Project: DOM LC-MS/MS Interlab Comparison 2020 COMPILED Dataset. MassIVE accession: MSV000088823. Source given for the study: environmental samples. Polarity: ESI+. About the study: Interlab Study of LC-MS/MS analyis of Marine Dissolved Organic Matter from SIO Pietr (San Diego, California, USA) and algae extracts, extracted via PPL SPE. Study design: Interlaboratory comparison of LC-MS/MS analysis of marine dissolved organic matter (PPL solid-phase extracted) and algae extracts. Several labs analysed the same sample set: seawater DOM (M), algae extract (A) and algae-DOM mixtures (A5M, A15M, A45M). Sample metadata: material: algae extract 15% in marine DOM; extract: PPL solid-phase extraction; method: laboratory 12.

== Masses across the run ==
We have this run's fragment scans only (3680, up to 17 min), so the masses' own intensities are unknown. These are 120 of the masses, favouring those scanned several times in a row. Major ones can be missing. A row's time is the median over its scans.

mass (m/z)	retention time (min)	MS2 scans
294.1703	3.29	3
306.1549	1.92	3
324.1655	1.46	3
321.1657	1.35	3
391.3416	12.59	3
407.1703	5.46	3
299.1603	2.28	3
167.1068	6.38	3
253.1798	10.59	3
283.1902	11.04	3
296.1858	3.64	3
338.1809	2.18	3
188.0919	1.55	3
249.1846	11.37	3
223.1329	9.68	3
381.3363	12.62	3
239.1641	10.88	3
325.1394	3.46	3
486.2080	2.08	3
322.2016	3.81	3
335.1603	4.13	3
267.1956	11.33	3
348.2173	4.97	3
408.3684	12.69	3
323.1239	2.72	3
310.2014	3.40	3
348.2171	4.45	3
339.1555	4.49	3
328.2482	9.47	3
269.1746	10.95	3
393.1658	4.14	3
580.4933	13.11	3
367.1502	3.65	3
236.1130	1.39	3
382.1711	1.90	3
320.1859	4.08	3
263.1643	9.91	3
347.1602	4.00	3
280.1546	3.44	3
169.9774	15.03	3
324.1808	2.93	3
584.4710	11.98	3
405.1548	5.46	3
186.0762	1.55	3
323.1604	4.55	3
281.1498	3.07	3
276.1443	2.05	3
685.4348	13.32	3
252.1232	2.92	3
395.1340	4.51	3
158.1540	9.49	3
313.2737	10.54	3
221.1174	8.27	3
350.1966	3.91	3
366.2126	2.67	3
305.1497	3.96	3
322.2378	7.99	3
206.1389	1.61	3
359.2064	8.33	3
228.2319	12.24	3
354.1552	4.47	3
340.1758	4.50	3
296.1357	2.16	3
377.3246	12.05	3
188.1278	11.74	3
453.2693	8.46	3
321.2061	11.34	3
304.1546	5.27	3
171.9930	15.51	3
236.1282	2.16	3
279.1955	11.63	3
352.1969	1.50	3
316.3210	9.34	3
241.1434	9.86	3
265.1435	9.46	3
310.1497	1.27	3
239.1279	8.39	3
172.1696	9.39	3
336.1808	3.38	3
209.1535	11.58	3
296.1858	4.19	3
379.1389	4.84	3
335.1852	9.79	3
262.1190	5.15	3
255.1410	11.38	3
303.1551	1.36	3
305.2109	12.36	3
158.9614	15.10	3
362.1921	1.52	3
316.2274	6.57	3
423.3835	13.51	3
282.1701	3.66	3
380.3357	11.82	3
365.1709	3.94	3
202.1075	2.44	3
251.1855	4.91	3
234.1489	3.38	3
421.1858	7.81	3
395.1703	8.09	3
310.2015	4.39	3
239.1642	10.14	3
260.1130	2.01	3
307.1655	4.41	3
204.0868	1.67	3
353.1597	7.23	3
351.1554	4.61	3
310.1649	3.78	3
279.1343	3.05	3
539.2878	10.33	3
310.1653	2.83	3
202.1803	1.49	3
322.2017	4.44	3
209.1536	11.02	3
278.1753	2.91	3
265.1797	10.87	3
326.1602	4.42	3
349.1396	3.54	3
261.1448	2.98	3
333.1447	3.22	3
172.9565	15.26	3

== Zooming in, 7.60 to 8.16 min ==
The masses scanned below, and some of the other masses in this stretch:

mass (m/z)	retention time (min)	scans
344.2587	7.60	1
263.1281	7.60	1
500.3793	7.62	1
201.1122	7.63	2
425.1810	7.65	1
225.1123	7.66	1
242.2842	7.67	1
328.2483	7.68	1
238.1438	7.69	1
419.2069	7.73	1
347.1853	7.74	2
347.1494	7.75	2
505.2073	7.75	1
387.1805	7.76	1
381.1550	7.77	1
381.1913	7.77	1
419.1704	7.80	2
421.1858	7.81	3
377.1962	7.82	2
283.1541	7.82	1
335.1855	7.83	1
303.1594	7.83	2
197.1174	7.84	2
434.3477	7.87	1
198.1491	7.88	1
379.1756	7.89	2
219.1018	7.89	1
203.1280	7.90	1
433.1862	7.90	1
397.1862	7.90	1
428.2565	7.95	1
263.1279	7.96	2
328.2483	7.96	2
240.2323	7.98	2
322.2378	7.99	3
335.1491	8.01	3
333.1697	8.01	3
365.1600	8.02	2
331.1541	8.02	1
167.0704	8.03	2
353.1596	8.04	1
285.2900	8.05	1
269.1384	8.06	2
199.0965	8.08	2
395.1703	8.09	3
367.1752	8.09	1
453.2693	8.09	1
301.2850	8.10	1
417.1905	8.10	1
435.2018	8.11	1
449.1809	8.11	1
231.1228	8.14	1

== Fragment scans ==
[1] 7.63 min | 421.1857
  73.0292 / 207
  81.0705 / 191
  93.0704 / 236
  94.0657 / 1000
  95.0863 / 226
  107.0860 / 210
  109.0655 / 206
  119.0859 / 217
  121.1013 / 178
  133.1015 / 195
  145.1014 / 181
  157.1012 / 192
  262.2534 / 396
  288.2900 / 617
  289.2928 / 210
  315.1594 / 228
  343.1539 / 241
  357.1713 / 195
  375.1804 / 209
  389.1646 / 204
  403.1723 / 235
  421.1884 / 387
Ion C22H29O8+, likely [M+H]+ of C22H28O8; structure open.
Assigned peaks: m/z 421.1884 precursor | m/z 375.1804 C21H27O6+ loss of CH2O2 | m/z 357.1713 C21H25O5+ loss of CH2O2 + H2O | m/z 343.1539 C20H23O5+ loss of C2H6O3 | m/z 315.1594 C19H23O4+ loss of C3H6O4 | m/z 157.1012 C12H13+ | m/z 145.1014 C11H13+ | m/z 119.0859 C9H11+ | m/z 109.0655 C7H9O+ | m/z 107.0860 C8H11+ | m/z 95.0863 C7H11+ | m/z 93.0704 C7H9+ | m/z 81.0705 C6H9+ | m/z 73.0292 C3H5O2+

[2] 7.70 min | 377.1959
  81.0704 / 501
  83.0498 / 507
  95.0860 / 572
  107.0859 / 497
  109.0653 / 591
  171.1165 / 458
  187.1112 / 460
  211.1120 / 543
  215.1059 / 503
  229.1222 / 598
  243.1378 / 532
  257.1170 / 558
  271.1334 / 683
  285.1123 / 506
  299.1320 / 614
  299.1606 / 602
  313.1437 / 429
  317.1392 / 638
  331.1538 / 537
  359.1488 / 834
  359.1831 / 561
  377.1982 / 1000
Ion C21H29O6+, likely [M+H]+ of C21H28O6; structure open.
Assigned peaks: m/z 377.1982 precursor | m/z 331.1538 C19H23O5+ loss of C2H6O | m/z 317.1392 C18H21O5+ loss of C3H8O | m/z 313.1437 C19H21O4+ | m/z 271.1334 C17H19O3+ loss of C4H10O3 | m/z 257.1170 C16H17O3+ loss of C5H12O3 | m/z 243.1378 C16H19O2+ loss of C5H10O4 | m/z 229.1222 C15H17O2+ loss of C6H12O4 | m/z 211.1120 C15H15O+ loss of C6H14O5 | m/z 171.1165 C13H15+ | m/z 109.0653 C7H9O+ | m/z 107.0859 C8H11+ | m/z 95.0860 C7H11+ | m/z 83.0498 C5H7O+ | m/z 81.0704 C6H9+

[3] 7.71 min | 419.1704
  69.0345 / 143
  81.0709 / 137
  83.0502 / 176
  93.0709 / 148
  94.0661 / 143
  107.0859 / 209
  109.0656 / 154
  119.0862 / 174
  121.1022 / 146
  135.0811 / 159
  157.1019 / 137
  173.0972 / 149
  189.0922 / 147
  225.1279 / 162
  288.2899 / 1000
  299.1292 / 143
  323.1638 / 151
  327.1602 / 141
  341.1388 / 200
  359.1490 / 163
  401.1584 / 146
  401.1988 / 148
Ion C22H27O8+, likely [M+H]+ of C22H26O8; structure open.
Assigned peaks: m/z 359.1490 C20H23O6+ loss of C2H4O2 | m/z 341.1388 C20H21O5+ loss of C2H6O3 | m/z 327.1602 C20H23O4+ loss of C2H4O4 | m/z 299.1292 C18H19O4+ loss of C4H8O4 | m/z 225.1279 C16H17O+ loss of C6H10O7 | m/z 189.0922 C12H13O2+ | m/z 173.0972 C12H13O+ | m/z 157.1019 C12H13+ | m/z 135.0811 C9H11O+ | m/z 119.0862 C9H11+ | m/z 109.0656 C7H9O+ | m/z 107.0859 C8H11+ | m/z 93.0709 C7H9+ | m/z 83.0502 C5H7O+ | m/z 81.0709 C6H9+ | m/z 69.0345 C4H5O+

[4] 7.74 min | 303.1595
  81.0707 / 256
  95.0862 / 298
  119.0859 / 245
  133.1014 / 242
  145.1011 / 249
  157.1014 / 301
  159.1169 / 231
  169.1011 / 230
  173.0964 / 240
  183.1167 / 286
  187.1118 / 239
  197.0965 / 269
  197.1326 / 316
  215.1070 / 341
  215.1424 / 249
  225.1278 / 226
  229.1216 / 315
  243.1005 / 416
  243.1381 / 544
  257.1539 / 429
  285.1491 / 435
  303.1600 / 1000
Composition C18H23O4+; not identified further.
Assigned peaks: m/z 303.1600 precursor | m/z 285.1491 C18H21O3+ loss of H2O | m/z 257.1539 C17H21O2+ loss of CH2O2 | m/z 243.1381 C16H19O2+ loss of C2H4O2 | m/z 225.1278 C16H17O+ loss of C2H6O3 | m/z 215.1070 C14H15O2+ loss of C4H8O2 | m/z 197.1326 C15H17+ loss of C3H6O4 | m/z 197.0965 C14H13O+ loss of C4H10O3 | m/z 187.1118 C13H15O+ loss of C5H8O3 | m/z 183.1167 C14H15+ loss of C4H8O4 | m/z 173.0964 C12H13O+ loss of C6H10O3 | m/z 169.1011 C13H13+ loss of C5H10O4 | m/z 159.1169 C12H15+ loss of C6H8O4 | m/z 157.1014 C12H13+ loss of C6H10O4 | m/z 145.1011 C11H13+ loss of C7H10O4 | m/z 119.0859 C9H11+ loss of C9H12O4 | m/z 95.0862 C7H11+ | m/z 81.0707 C6H9+

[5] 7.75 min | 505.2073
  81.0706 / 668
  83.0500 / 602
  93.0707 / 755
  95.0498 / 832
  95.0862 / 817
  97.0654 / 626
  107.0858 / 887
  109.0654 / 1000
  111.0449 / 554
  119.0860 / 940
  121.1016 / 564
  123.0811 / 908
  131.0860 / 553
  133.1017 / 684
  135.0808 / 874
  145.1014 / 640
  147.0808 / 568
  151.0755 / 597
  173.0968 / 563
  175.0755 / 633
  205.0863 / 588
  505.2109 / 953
Best ion formula, uncertain: C26H33O10+.
Assigned peaks: m/z 505.2109 precursor | m/z 205.0863 C12H13O3+ | m/z 175.0755 C11H11O2+ | m/z 173.0968 C12H13O+ | m/z 151.0755 C9H11O2+ | m/z 147.0808 C10H11O+ | m/z 145.1014 C11H13+ | m/z 135.0808 C9H11O+ | m/z 131.0860 C10H11+ | m/z 119.0860 C9H11+ | m/z 111.0449 C6H7O2+ | m/z 109.0654 C7H9O+ | m/z 107.0858 C8H11+ | m/z 97.0654 C6H9O+ | m/z 95.0862 C7H11+ | m/z 95.0498 C6H7O+ | m/z 93.0707 C7H9+ | m/z 83.0500 C5H7O+ | m/z 81.0706 C6H9+

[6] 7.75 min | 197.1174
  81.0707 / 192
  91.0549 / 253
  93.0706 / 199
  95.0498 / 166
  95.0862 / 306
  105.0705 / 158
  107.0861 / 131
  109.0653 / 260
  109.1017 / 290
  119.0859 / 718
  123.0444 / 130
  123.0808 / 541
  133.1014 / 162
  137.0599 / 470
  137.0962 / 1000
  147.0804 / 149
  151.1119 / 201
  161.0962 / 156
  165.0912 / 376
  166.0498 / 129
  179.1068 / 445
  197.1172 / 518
Composition C11H17O3+; not identified further.
Assigned peaks: m/z 197.1172 precursor | m/z 179.1068 C11H15O2+ loss of H2O | m/z 165.0912 C10H13O2+ loss of CH4O | m/z 161.0962 C11H13O+ loss of 2 H2O | m/z 151.1119 C10H15O+ loss of CH2O2 | m/z 147.0804 C10H11O+ | m/z 137.0962 C9H13O+ loss of C2H4O2 | m/z 137.0599 C8H9O2+ loss of C3H8O | m/z 123.0444 C7H7O2+ loss of C4H10O | m/z 119.0859 C9H11+ loss of C2H6O3 | m/z 109.1017 C8H13+ loss of C3H4O3 | m/z 109.0653 C7H9O+ loss of C4H8O2 | m/z 107.0861 C8H11+ loss of C3H6O3 | m/z 105.0705 C8H9+ loss of C3H8O3 | m/z 95.0862 C7H11+ loss of C4H6O3 | m/z 95.0498 C6H7O+ loss of C5H10O2 | m/z 93.0706 C7H9+ loss of C4H8O3 | m/z 91.0549 C7H7+ loss of C4H10O3 | m/z 81.0707 C6H9+ loss of C5H8O3

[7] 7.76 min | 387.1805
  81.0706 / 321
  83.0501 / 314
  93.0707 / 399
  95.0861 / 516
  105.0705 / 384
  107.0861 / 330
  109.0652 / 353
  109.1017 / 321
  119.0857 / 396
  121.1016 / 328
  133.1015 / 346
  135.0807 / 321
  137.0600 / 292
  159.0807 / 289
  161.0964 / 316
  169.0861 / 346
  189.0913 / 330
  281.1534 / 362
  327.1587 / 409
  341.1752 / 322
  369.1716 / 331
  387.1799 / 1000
Composition C22H27O6+; not identified further.
Assigned peaks: m/z 387.1799 precursor | m/z 369.1716 C22H25O5+ loss of H2O | m/z 341.1752 C21H25O4+ loss of CH2O2 | m/z 189.0913 C12H13O2+ loss of C10H14O4 | m/z 169.0861 C9H13O3+ | m/z 161.0964 C11H13O+ | m/z 159.0807 C11H11O+ | m/z 137.0600 C8H9O2+ | m/z 135.0807 C9H11O+ | m/z 119.0857 C9H11+ | m/z 109.1017 C8H13+ | m/z 109.0652 C7H9O+ | m/z 107.0861 C8H11+ | m/z 105.0705 C8H9+ | m/z 95.0861 C7H11+ | m/z 93.0707 C7H9+ | m/z 83.0501 C5H7O+ | m/z 81.0706 C6H9+

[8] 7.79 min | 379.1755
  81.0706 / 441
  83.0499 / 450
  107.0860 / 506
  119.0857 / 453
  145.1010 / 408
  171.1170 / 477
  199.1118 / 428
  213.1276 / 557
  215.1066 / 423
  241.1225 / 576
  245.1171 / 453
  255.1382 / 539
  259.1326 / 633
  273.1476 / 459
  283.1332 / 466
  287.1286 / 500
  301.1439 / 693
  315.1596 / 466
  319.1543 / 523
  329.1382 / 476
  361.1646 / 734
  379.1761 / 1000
Ion C20H27O7+, likely [M+H]+ of C20H26O7; structure open.
Assigned peaks: m/z 379.1761 precursor | m/z 361.1646 C20H25O6+ loss of H2O | m/z 329.1382 C19H21O5+ | m/z 319.1543 C18H23O5+ loss of C2H4O2 | m/z 315.1596 C19H23O4+ loss of CH2O2 + H2O | m/z 301.1439 C18H21O4+ loss of C2H6O3 | m/z 287.1286 C17H19O4+ loss of C3H8O3 | m/z 283.1332 C18H19O3+ | m/z 255.1382 C17H19O2+ loss of C3H8O5 | m/z 245.1171 C15H17O3+ loss of C5H10O4 | m/z 241.1225 C16H17O2+ loss of C4H10O5 | m/z 215.1066 C14H15O2+ loss of C6H12O5 | m/z 213.1276 C15H17O+ loss of C5H10O6 | m/z 199.1118 C14H15O+ loss of C6H12O6 | m/z 171.1170 C13H15+ | m/z 145.1010 C11H13+ | m/z 119.0857 C9H11+ | m/z 107.0860 C8H11+ | m/z 83.0499 C5H7O+ | m/z 81.0706 C6H9+

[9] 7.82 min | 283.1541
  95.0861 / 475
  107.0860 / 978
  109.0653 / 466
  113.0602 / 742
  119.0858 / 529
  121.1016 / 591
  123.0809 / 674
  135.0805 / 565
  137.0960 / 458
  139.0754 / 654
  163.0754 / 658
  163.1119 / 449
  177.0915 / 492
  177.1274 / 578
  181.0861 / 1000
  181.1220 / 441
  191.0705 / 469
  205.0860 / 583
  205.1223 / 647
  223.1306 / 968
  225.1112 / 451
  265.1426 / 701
Ion C15H23O5+, likely [M+H]+ of C15H22O5; structure open.
Assigned peaks: m/z 205.1223 C13H17O2+ loss of C2H6O3 | m/z 205.0860 C12H13O3+ | m/z 181.1220 C11H17O2+ loss of C4H6O3 | m/z 181.0861 C10H13O3+ loss of C5H10O2 | m/z 177.1274 C12H17O+ loss of C3H6O4 | m/z 177.0915 C11H13O2+ loss of C4H10O3 | m/z 163.1119 C11H15O+ loss of C4H8O4 | m/z 163.0754 C10H11O2+ loss of C5H12O3 | m/z 139.0754 C8H11O2+ loss of C7H12O3 | m/z 137.0960 C9H13O+ loss of C6H10O4 | m/z 135.0805 C9H11O+ loss of C6H12O4 | m/z 119.0858 C9H11+ loss of C6H12O5 | m/z 113.0602 C6H9O2+ loss of C9H14O3 | m/z 109.0653 C7H9O+ loss of C8H14O4 | m/z 107.0860 C8H11+ loss of C7H12O5 | m/z 95.0861 C7H11+ loss of C8H12O5

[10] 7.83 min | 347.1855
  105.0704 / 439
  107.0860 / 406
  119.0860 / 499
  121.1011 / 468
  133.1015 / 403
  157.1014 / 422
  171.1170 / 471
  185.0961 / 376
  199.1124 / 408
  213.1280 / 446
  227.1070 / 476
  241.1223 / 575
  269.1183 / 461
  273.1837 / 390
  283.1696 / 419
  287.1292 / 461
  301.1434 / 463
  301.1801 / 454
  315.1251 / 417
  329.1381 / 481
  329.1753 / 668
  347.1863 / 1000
Composition C20H27O5+; not identified further.
Assigned peaks: m/z 347.1863 precursor | m/z 329.1753 C20H25O4+ loss of H2O | m/z 301.1801 C19H25O3+ loss of CH2O2 | m/z 301.1434 C18H21O4+ loss of C2H6O | m/z 287.1292 C17H19O4+ loss of C3H8O | m/z 283.1696 C19H23O2+ loss of CH2O2 + H2O | m/z 269.1183 C17H17O3+ | m/z 241.1223 C16H17O2+ loss of C4H10O3 | m/z 227.1070 C15H15O2+ loss of C5H12O3 | m/z 213.1280 C15H17O+ loss of C5H10O4 | m/z 199.1124 C14H15O+ loss of C6H12O4 | m/z 185.0961 C13H13O+ loss of C7H14O4 | m/z 171.1170 C13H15+ loss of C7H12O5 | m/z 157.1014 C12H13+ loss of C8H14O5 | m/z 119.0860 C9H11+ | m/z 107.0860 C8H11+ | m/z 105.0704 C8H9+

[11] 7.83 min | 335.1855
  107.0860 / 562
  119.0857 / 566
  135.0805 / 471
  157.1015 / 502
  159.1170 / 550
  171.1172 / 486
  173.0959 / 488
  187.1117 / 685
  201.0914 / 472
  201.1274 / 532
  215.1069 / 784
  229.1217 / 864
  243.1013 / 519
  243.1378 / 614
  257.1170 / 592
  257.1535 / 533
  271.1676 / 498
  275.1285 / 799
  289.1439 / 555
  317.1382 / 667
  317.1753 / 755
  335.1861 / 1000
Composition C19H27O5+; not identified further.
Assigned peaks: m/z 335.1861 precursor | m/z 317.1753 C19H25O4+ loss of H2O | m/z 289.1439 C17H21O4+ loss of C2H6O | m/z 275.1285 C16H19O4+ loss of C3H8O | m/z 257.1535 C17H21O2+ loss of C2H6O3 | m/z 243.1378 C16H19O2+ loss of C3H8O3 | m/z 215.1069 C14H15O2+ loss of C5H12O3 | m/z 201.1274 C14H17O+ loss of C5H10O4 | m/z 201.0914 C13H13O2+ loss of C6H14O3 | m/z 187.1117 C13H15O+ loss of C6H12O4 | m/z 173.0959 C12H13O+ loss of C7H14O4 | m/z 171.1172 C13H15+ loss of C6H12O5 | m/z 159.1170 C12H15+ loss of C7H12O5 | m/z 157.1015 C12H13+ loss of C7H14O5 | m/z 135.0805 C9H11O+ | m/z 119.0857 C9H11+ | m/z 107.0860 C8H11+

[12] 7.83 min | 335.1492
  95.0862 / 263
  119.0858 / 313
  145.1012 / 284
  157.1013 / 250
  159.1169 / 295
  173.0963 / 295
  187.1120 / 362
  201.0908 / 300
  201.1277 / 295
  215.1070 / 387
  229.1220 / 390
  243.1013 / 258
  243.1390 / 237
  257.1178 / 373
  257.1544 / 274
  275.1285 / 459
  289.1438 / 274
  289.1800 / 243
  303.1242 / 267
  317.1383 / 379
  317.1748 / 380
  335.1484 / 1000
Composition C18H23O6+; not identified further.
Assigned peaks: m/z 335.1484 precursor | m/z 317.1383 C18H21O5+ loss of H2O | m/z 303.1242 C17H19O5+ loss of CH4O | m/z 289.1438 C17H21O4+ loss of CH2O2 | m/z 275.1285 C16H19O4+ loss of C2H4O2 | m/z 257.1544 C17H21O2+ loss of CH2O4 | m/z 257.1178 C16H17O3+ loss of C2H6O3 | m/z 243.1390 C16H19O2+ loss of C2H4O4 | m/z 215.1070 C14H15O2+ loss of C4H8O4 | m/z 201.1277 C14H17O+ loss of C4H6O5 | m/z 201.0908 C13H13O2+ loss of C5H10O4 | m/z 187.1120 C13H15O+ loss of C5H8O5 | m/z 173.0963 C12H13O+ loss of C6H10O5 | m/z 159.1169 C12H15+ loss of C6H8O6 | m/z 157.1013 C12H13+ loss of C6H10O6 | m/z 145.1012 C11H13+ loss of C7H10O6 | m/z 119.0858 C9H11+ | m/z 95.0862 C7H11+

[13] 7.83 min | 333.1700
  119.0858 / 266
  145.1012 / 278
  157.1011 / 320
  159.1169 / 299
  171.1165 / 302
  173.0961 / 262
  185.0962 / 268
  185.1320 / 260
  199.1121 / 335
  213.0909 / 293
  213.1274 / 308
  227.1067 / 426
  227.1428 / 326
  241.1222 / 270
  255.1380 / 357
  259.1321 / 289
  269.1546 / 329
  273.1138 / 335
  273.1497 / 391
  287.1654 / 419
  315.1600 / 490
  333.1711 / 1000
Composition C19H25O5+; not identified further.
Assigned peaks: m/z 333.1711 precursor | m/z 315.1600 C19H23O4+ loss of H2O | m/z 287.1654 C18H23O3+ loss of CH2O2 | m/z 273.1497 C17H21O3+ loss of C2H4O2 | m/z 273.1138 C16H17O4+ loss of C3H8O | m/z 269.1546 C18H21O2+ loss of CH2O2 + H2O | m/z 255.1380 C17H19O2+ loss of C2H6O3 | m/z 241.1222 C16H17O2+ loss of C3H8O3 | m/z 227.1428 C16H19O+ loss of C3H6O4 | m/z 227.1067 C15H15O2+ loss of C4H10O3 | m/z 213.1274 C15H17O+ loss of C4H8O4 | m/z 213.0909 C14H13O2+ loss of C5H12O3 | m/z 199.1121 C14H15O+ loss of C5H10O4 | m/z 185.0962 C13H13O+ loss of C6H12O4 | m/z 173.0961 C12H13O+ loss of C7H12O4 | m/z 171.1165 C13H15+ loss of C6H10O5 | m/z 159.1169 C12H15+ loss of C7H10O5 | m/z 157.1011 C12H13+ loss of C7H12O5 | m/z 145.1012 C11H13+ loss of C8H12O5 | m/z 119.0858 C9H11+

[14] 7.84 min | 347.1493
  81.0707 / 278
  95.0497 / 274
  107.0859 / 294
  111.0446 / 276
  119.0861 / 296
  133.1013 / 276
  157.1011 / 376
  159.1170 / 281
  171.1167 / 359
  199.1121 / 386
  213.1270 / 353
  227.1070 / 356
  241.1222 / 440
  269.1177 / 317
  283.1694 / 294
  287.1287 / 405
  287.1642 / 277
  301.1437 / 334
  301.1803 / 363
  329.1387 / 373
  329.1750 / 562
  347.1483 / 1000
Ion C19H23O6+, likely [M+H]+ of C19H22O6; structure open.
Assigned peaks: m/z 347.1483 precursor | m/z 329.1387 C19H21O5+ loss of H2O | m/z 301.1437 C18H21O4+ loss of CH2O2 | m/z 287.1287 C17H19O4+ loss of C2H4O2 | m/z 269.1177 C17H17O3+ loss of C2H6O3 | m/z 241.1222 C16H17O2+ loss of C3H6O4 | m/z 227.1070 C15H15O2+ loss of C4H8O4 | m/z 199.1121 C14H15O+ loss of C5H8O5 | m/z 171.1167 C13H15+ loss of C6H8O6 | m/z 159.1170 C12H15+ loss of C7H8O6 | m/z 157.1011 C12H13+ loss of C7H10O6 | m/z 119.0861 C9H11+ | m/z 111.0446 C6H7O2+ | m/z 107.0859 C8H11+ | m/z 95.0497 C6H7O+ | m/z 81.0707 C6H9+

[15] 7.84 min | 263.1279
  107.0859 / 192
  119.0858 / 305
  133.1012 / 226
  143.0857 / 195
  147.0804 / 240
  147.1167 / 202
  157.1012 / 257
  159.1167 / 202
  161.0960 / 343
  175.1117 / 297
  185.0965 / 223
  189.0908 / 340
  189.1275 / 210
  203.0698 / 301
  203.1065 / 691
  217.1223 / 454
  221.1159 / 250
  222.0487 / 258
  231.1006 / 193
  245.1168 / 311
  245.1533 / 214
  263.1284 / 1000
Composition C15H19O4+; not identified further.
Assigned peaks: m/z 263.1284 precursor | m/z 217.1223 C14H17O2+ loss of CH2O2 | m/z 203.1065 C13H15O2+ loss of C2H4O2 | m/z 189.1275 C13H17O+ loss of C2H2O3 | m/z 189.0908 C12H13O2+ loss of C3H6O2 | m/z 185.0965 C13H13O+ loss of C2H6O3 | m/z 175.1117 C12H15O+ loss of C3H4O3 | m/z 161.0960 C11H13O+ loss of C4H6O3 | m/z 159.1167 C12H15+ loss of C3H4O4 | m/z 157.1012 C12H13+ loss of C3H6O4 | m/z 147.1167 C11H15+ loss of C4H4O4 | m/z 147.0804 C10H11O+ loss of C5H8O3 | m/z 143.0857 C11H11+ loss of C4H8O4 | m/z 119.0858 C9H11+ loss of C6H8O4 | m/z 107.0859 C8H11+ loss of C7H8O4

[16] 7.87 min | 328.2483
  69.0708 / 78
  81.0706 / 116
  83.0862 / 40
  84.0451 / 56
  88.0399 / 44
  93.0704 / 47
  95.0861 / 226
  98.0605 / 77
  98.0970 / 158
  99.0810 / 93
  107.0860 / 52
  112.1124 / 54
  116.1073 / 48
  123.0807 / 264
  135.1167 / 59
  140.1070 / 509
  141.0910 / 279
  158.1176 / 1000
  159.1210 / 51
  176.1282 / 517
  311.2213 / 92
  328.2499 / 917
[M+H]+ of C18H33NO4; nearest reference C1CCCCC(C)OC(=O)CC(O)C(CC(C)C)NC(=O)CC1, or a close isomer.
Assigned peaks: m/z 328.2499 precursor | m/z 176.1282 C8H18NO3+ loss of C10H16O | m/z 158.1176 C8H16NO2+ loss of C10H18O2 | m/z 140.1070 C8H14NO+ loss of C10H20O3 | m/z 135.1167 C10H15+ loss of C8H19NO4 | m/z 116.1073 C6H14NO+ | m/z 112.1124 C7H14N+ | m/z 107.0860 C8H11+

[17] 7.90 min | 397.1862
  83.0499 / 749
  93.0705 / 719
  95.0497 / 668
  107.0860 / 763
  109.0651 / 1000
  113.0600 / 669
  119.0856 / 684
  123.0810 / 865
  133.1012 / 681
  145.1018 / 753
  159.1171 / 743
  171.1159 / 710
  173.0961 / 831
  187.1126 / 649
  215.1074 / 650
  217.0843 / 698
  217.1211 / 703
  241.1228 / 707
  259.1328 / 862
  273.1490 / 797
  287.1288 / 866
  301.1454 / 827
Ion C20H29O8+, likely [M+H]+ of C20H28O8; structure open.
Assigned peaks: m/z 301.1454 C18H21O4+ | m/z 287.1288 C17H19O4+ | m/z 273.1490 C17H21O3+ loss of C3H8O5 | m/z 259.1328 C16H19O3+ loss of C4H10O5 | m/z 215.1074 C14H15O2+ loss of C6H14O6 | m/z 187.1126 C13H15O+ | m/z 173.0961 C12H13O+ | m/z 159.1171 C12H15+ | m/z 145.1018 C11H13+ | m/z 119.0856 C9H11+ | m/z 113.0600 C6H9O2+ | m/z 109.0651 C7H9O+ | m/z 107.0860 C8H11+ | m/z 95.0497 C6H7O+ | m/z 93.0705 C7H9+ | m/z 83.0499 C5H7O+

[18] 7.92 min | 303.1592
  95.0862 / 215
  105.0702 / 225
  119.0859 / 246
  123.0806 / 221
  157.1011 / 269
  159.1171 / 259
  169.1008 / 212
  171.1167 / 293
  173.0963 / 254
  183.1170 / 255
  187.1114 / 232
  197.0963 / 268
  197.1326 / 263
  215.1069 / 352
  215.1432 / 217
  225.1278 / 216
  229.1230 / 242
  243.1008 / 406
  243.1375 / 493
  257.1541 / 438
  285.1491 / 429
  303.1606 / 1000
Composition C18H23O4+; not identified further.
Assigned peaks: m/z 303.1606 precursor | m/z 285.1491 C18H21O3+ loss of H2O | m/z 257.1541 C17H21O2+ loss of CH2O2 | m/z 229.1230 C15H17O2+ loss of C3H6O2 | m/z 225.1278 C16H17O+ loss of C2H6O3 | m/z 215.1432 C15H19O+ loss of C3H4O3 | m/z 215.1069 C14H15O2+ loss of C4H8O2 | m/z 197.1326 C15H17+ loss of C3H6O4 | m/z 197.0963 C14H13O+ loss of C4H10O3 | m/z 187.1114 C13H15O+ loss of C5H8O3 | m/z 183.1170 C14H15+ loss of C4H8O4 | m/z 173.0963 C12H13O+ loss of C6H10O3 | m/z 171.1167 C13H15+ loss of C5H8O4 | m/z 169.1008 C13H13+ loss of C5H10O4 | m/z 159.1171 C12H15+ loss of C6H8O4 | m/z 157.1011 C12H13+ loss of C6H10O4 | m/z 119.0859 C9H11+ loss of C9H12O4 | m/z 105.0702 C8H9+ loss of C10H14O4 | m/z 95.0862 C7H11+

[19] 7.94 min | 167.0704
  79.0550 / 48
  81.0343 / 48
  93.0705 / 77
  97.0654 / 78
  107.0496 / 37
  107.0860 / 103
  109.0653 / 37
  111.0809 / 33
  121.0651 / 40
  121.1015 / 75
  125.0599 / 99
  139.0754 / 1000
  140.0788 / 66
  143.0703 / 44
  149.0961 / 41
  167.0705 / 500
Composition C9H11O3+; not identified further.
Assigned peaks: m/z 167.0705 precursor | m/z 139.0754 C8H11O2+ loss of CO | m/z 125.0599 C7H9O2+ loss of C2H2O | m/z 121.0651 C8H9O+ loss of CH2O2 | m/z 97.0654 C6H9O+ loss of C3H2O2 | m/z 93.0705 C7H9+ loss of C2H2O3 | m/z 81.0343 C5H5O+ loss of C4H6O2 | m/z 79.0550 C6H7+ loss of C3H4O3

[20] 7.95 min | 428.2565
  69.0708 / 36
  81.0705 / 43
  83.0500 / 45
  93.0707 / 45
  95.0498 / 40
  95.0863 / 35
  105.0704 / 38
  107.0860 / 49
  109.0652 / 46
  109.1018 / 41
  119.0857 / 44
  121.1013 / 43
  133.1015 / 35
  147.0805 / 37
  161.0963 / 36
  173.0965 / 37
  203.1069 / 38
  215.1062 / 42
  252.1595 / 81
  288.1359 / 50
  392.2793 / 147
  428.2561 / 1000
Fragments with one fitting formula: 119.0857 C9H11+, 109.1018 C8H13+, 109.0652 C7H9O+, 107.0860 C8H11+, 105.0704 C8H9+, 95.0863 C7H11+, 95.0498 C6H7O+, 93.0707 C7H9+, 83.0500 C5H7O+, 81.0705 C6H9+. No formula scored well. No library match.

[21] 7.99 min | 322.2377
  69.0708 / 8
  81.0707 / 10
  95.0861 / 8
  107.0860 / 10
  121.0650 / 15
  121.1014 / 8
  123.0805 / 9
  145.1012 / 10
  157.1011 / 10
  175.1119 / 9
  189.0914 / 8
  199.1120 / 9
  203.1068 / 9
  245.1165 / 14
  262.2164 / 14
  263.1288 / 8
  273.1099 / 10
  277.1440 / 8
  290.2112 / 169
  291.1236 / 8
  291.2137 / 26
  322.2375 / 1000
Composition C19H32NO3+; not identified further.

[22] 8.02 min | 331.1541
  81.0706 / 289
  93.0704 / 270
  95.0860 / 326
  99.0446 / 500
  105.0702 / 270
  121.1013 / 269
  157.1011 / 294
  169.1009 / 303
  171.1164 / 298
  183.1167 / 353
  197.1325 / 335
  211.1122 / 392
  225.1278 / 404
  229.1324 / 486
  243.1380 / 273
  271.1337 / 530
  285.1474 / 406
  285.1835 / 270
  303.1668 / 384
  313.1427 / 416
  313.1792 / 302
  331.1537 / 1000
Composition C19H23O5+; not identified further.
Assigned peaks: m/z 331.1537 precursor | m/z 271.1337 C17H19O3+ loss of C2H4O2 | m/z 243.1380 C16H19O2+ loss of C3H4O3 | m/z 225.1278 C16H17O+ loss of C3H6O4 | m/z 211.1122 C15H15O+ loss of C4H8O4 | m/z 197.1325 C15H17+ loss of C4H6O5 | m/z 183.1167 C14H15+ loss of C5H8O5 | m/z 171.1164 C13H15+ loss of C6H8O5 | m/z 169.1009 C13H13+ loss of C6H10O5 | m/z 157.1011 C12H13+ loss of C7H10O5 | m/z 105.0702 C8H9+ | m/z 99.0446 C5H7O2+ | m/z 95.0860 C7H11+ | m/z 93.0704 C7H9+ | m/z 81.0706 C6H9+

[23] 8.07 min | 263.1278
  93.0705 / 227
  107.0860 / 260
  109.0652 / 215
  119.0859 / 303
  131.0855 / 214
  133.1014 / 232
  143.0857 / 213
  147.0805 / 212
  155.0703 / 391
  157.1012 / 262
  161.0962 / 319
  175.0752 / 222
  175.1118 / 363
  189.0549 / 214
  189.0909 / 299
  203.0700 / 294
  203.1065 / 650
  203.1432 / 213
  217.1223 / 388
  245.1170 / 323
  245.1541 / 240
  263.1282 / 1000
Best ion formula, uncertain: C15H19O4+. This scan alone may not settle the call.
Assigned peaks: m/z 263.1282 precursor | m/z 245.1170 C15H17O3+ loss of H2O | m/z 217.1223 C14H17O2+ loss of CH2O2 | m/z 203.1065 C13H15O2+ loss of C2H4O2 | m/z 203.0700 C12H11O3+ loss of C3H8O | m/z 189.0909 C12H13O2+ loss of C3H6O2 | m/z 189.0549 C11H9O3+ loss of C4H10O | m/z 175.1118 C12H15O+ loss of C3H4O3 | m/z 175.0752 C11H11O2+ loss of C4H8O2 | m/z 161.0962 C11H13O+ loss of C4H6O3 | m/z 157.1012 C12H13+ loss of C3H6O4 | m/z 155.0703 C8H11O3+ loss of C7H8O | m/z 147.0805 C10H11O+ loss of C5H8O3 | m/z 143.0857 C11H11+ loss of C4H8O4 | m/z 131.0855 C10H11+ loss of C5H8O4 | m/z 119.0859 C9H11+ loss of C6H8O4 | m/z 109.0652 C7H9O+ loss of C8H10O3 | m/z 107.0860 C8H11+ loss of C7H8O4 | m/z 93.0705 C7H9+ loss of C8H10O4

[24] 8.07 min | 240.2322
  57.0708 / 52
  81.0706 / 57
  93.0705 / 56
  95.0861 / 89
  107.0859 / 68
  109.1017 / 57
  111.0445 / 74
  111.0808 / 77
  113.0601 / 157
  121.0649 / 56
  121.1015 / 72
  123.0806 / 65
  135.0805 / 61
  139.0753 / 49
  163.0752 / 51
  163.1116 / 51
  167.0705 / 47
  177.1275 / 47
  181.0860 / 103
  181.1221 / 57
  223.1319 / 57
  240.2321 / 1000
Best ion formula, uncertain: C15H30NO+. The call may need more than this one scan.

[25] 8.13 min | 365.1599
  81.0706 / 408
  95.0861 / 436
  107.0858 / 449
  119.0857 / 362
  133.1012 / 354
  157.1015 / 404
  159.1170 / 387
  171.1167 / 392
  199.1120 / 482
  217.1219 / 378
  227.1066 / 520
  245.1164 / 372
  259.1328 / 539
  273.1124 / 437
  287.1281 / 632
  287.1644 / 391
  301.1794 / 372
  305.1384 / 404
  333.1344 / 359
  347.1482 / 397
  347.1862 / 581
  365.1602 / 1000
Ion C19H25O7+, likely [M+H]+ of C19H24O7; structure open.
Assigned peaks: m/z 365.1602 precursor | m/z 333.1344 C18H21O6+ loss of CH4O | m/z 305.1384 C17H21O5+ loss of C2H4O2 | m/z 287.1644 C18H23O3+ loss of CH2O4 | m/z 287.1281 C17H19O4+ loss of C2H6O3 | m/z 273.1124 C16H17O4+ loss of C3H8O3 | m/z 259.1328 C16H19O3+ loss of C3H6O4 | m/z 227.1066 C15H15O2+ loss of C4H10O5 | m/z 199.1120 C14H15O+ loss of C5H10O6 | m/z 171.1167 C13H15+ loss of C6H10O7 | m/z 159.1170 C12H15+ | m/z 157.1015 C12H13+ | m/z 119.0857 C9H11+ | m/z 107.0858 C8H11+ | m/z 95.0861 C7H11+ | m/z 81.0706 C6H9+

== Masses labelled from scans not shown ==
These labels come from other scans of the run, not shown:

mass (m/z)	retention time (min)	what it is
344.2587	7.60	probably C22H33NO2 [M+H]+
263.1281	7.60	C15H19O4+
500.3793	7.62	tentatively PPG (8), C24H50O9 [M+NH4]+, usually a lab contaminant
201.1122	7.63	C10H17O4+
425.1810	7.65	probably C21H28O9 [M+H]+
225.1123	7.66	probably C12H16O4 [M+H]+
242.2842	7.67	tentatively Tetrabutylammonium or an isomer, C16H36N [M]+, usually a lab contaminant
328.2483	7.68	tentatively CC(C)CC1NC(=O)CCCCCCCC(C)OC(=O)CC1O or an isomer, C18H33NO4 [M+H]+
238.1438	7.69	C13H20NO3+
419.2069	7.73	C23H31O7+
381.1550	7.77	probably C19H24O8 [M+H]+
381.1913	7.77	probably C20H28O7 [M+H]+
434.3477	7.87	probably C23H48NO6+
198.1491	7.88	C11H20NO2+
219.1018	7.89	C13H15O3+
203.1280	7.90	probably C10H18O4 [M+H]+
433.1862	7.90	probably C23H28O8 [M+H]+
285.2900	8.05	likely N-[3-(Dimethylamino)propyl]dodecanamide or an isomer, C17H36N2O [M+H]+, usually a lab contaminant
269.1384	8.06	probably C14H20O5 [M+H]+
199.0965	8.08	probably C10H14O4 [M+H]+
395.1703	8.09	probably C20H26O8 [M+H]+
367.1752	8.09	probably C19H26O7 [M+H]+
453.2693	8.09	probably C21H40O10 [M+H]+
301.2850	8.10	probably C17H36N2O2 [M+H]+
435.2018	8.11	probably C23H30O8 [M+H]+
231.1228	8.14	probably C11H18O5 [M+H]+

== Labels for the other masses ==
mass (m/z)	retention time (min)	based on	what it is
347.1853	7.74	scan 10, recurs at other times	C20H27O5+ (perhaps background, or a peak's tail)
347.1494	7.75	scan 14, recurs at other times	probably C19H22O6 [M+H]+ (perhaps background, or a peak's tail)
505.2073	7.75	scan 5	tentatively C26H33O10+
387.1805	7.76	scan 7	C22H27O6+
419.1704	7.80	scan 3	probably C22H26O8 [M+H]+
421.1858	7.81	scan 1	probably C22H28O8 [M+H]+
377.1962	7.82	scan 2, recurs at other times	probably C21H28O6 [M+H]+ (perhaps background, or a peak's tail)
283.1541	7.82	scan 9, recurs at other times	probably C15H22O5 [M+H]+ (perhaps background, or a peak's tail)
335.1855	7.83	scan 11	C19H27O5+
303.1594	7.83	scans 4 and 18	C18H23O4+
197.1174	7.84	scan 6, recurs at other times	C11H17O3+ (perhaps background, or a peak's tail)
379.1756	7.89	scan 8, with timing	probably [M+H-H2O]+ of the molecule that gives 397.1862 (C20H28O8)
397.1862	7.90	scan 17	probably C20H28O8 [M+H]+
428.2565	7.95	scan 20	not assigned
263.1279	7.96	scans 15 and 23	C15H19O4+
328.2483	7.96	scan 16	tentatively CC(C)CC1NC(=O)CCCCCCCC(C)OC(=O)CC1O or an isomer, C18H33NO4 [M+H]+
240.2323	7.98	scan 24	tentatively C15H30NO+
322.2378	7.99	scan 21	probably C19H32NO3+
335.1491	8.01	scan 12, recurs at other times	C18H23O6+ (perhaps background, or a peak's tail)
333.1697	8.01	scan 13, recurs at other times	C19H25O5+ (perhaps background, or a peak's tail)
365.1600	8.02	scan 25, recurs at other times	probably C19H24O7 [M+H]+ (perhaps background, or a peak's tail)
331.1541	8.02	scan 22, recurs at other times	C19H23O5+ (perhaps background, or a peak's tail)
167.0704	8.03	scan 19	C9H11O3+
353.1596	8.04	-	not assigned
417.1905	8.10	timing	probably [M+H-H2O]+ of the molecule that gives 435.2018 (C23H30O8)
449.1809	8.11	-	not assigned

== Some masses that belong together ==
- At 7.90 min, 2 masses probably come from one molecule, C20H28O8: 397.1862 [M+H]+ and 379.1756 [M+H-H2O]+.
- At 8.11 min, 2 masses probably come from one molecule, C23H30O8: 435.2018 [M+H]+ and 417.1905 [M+H-H2O]+.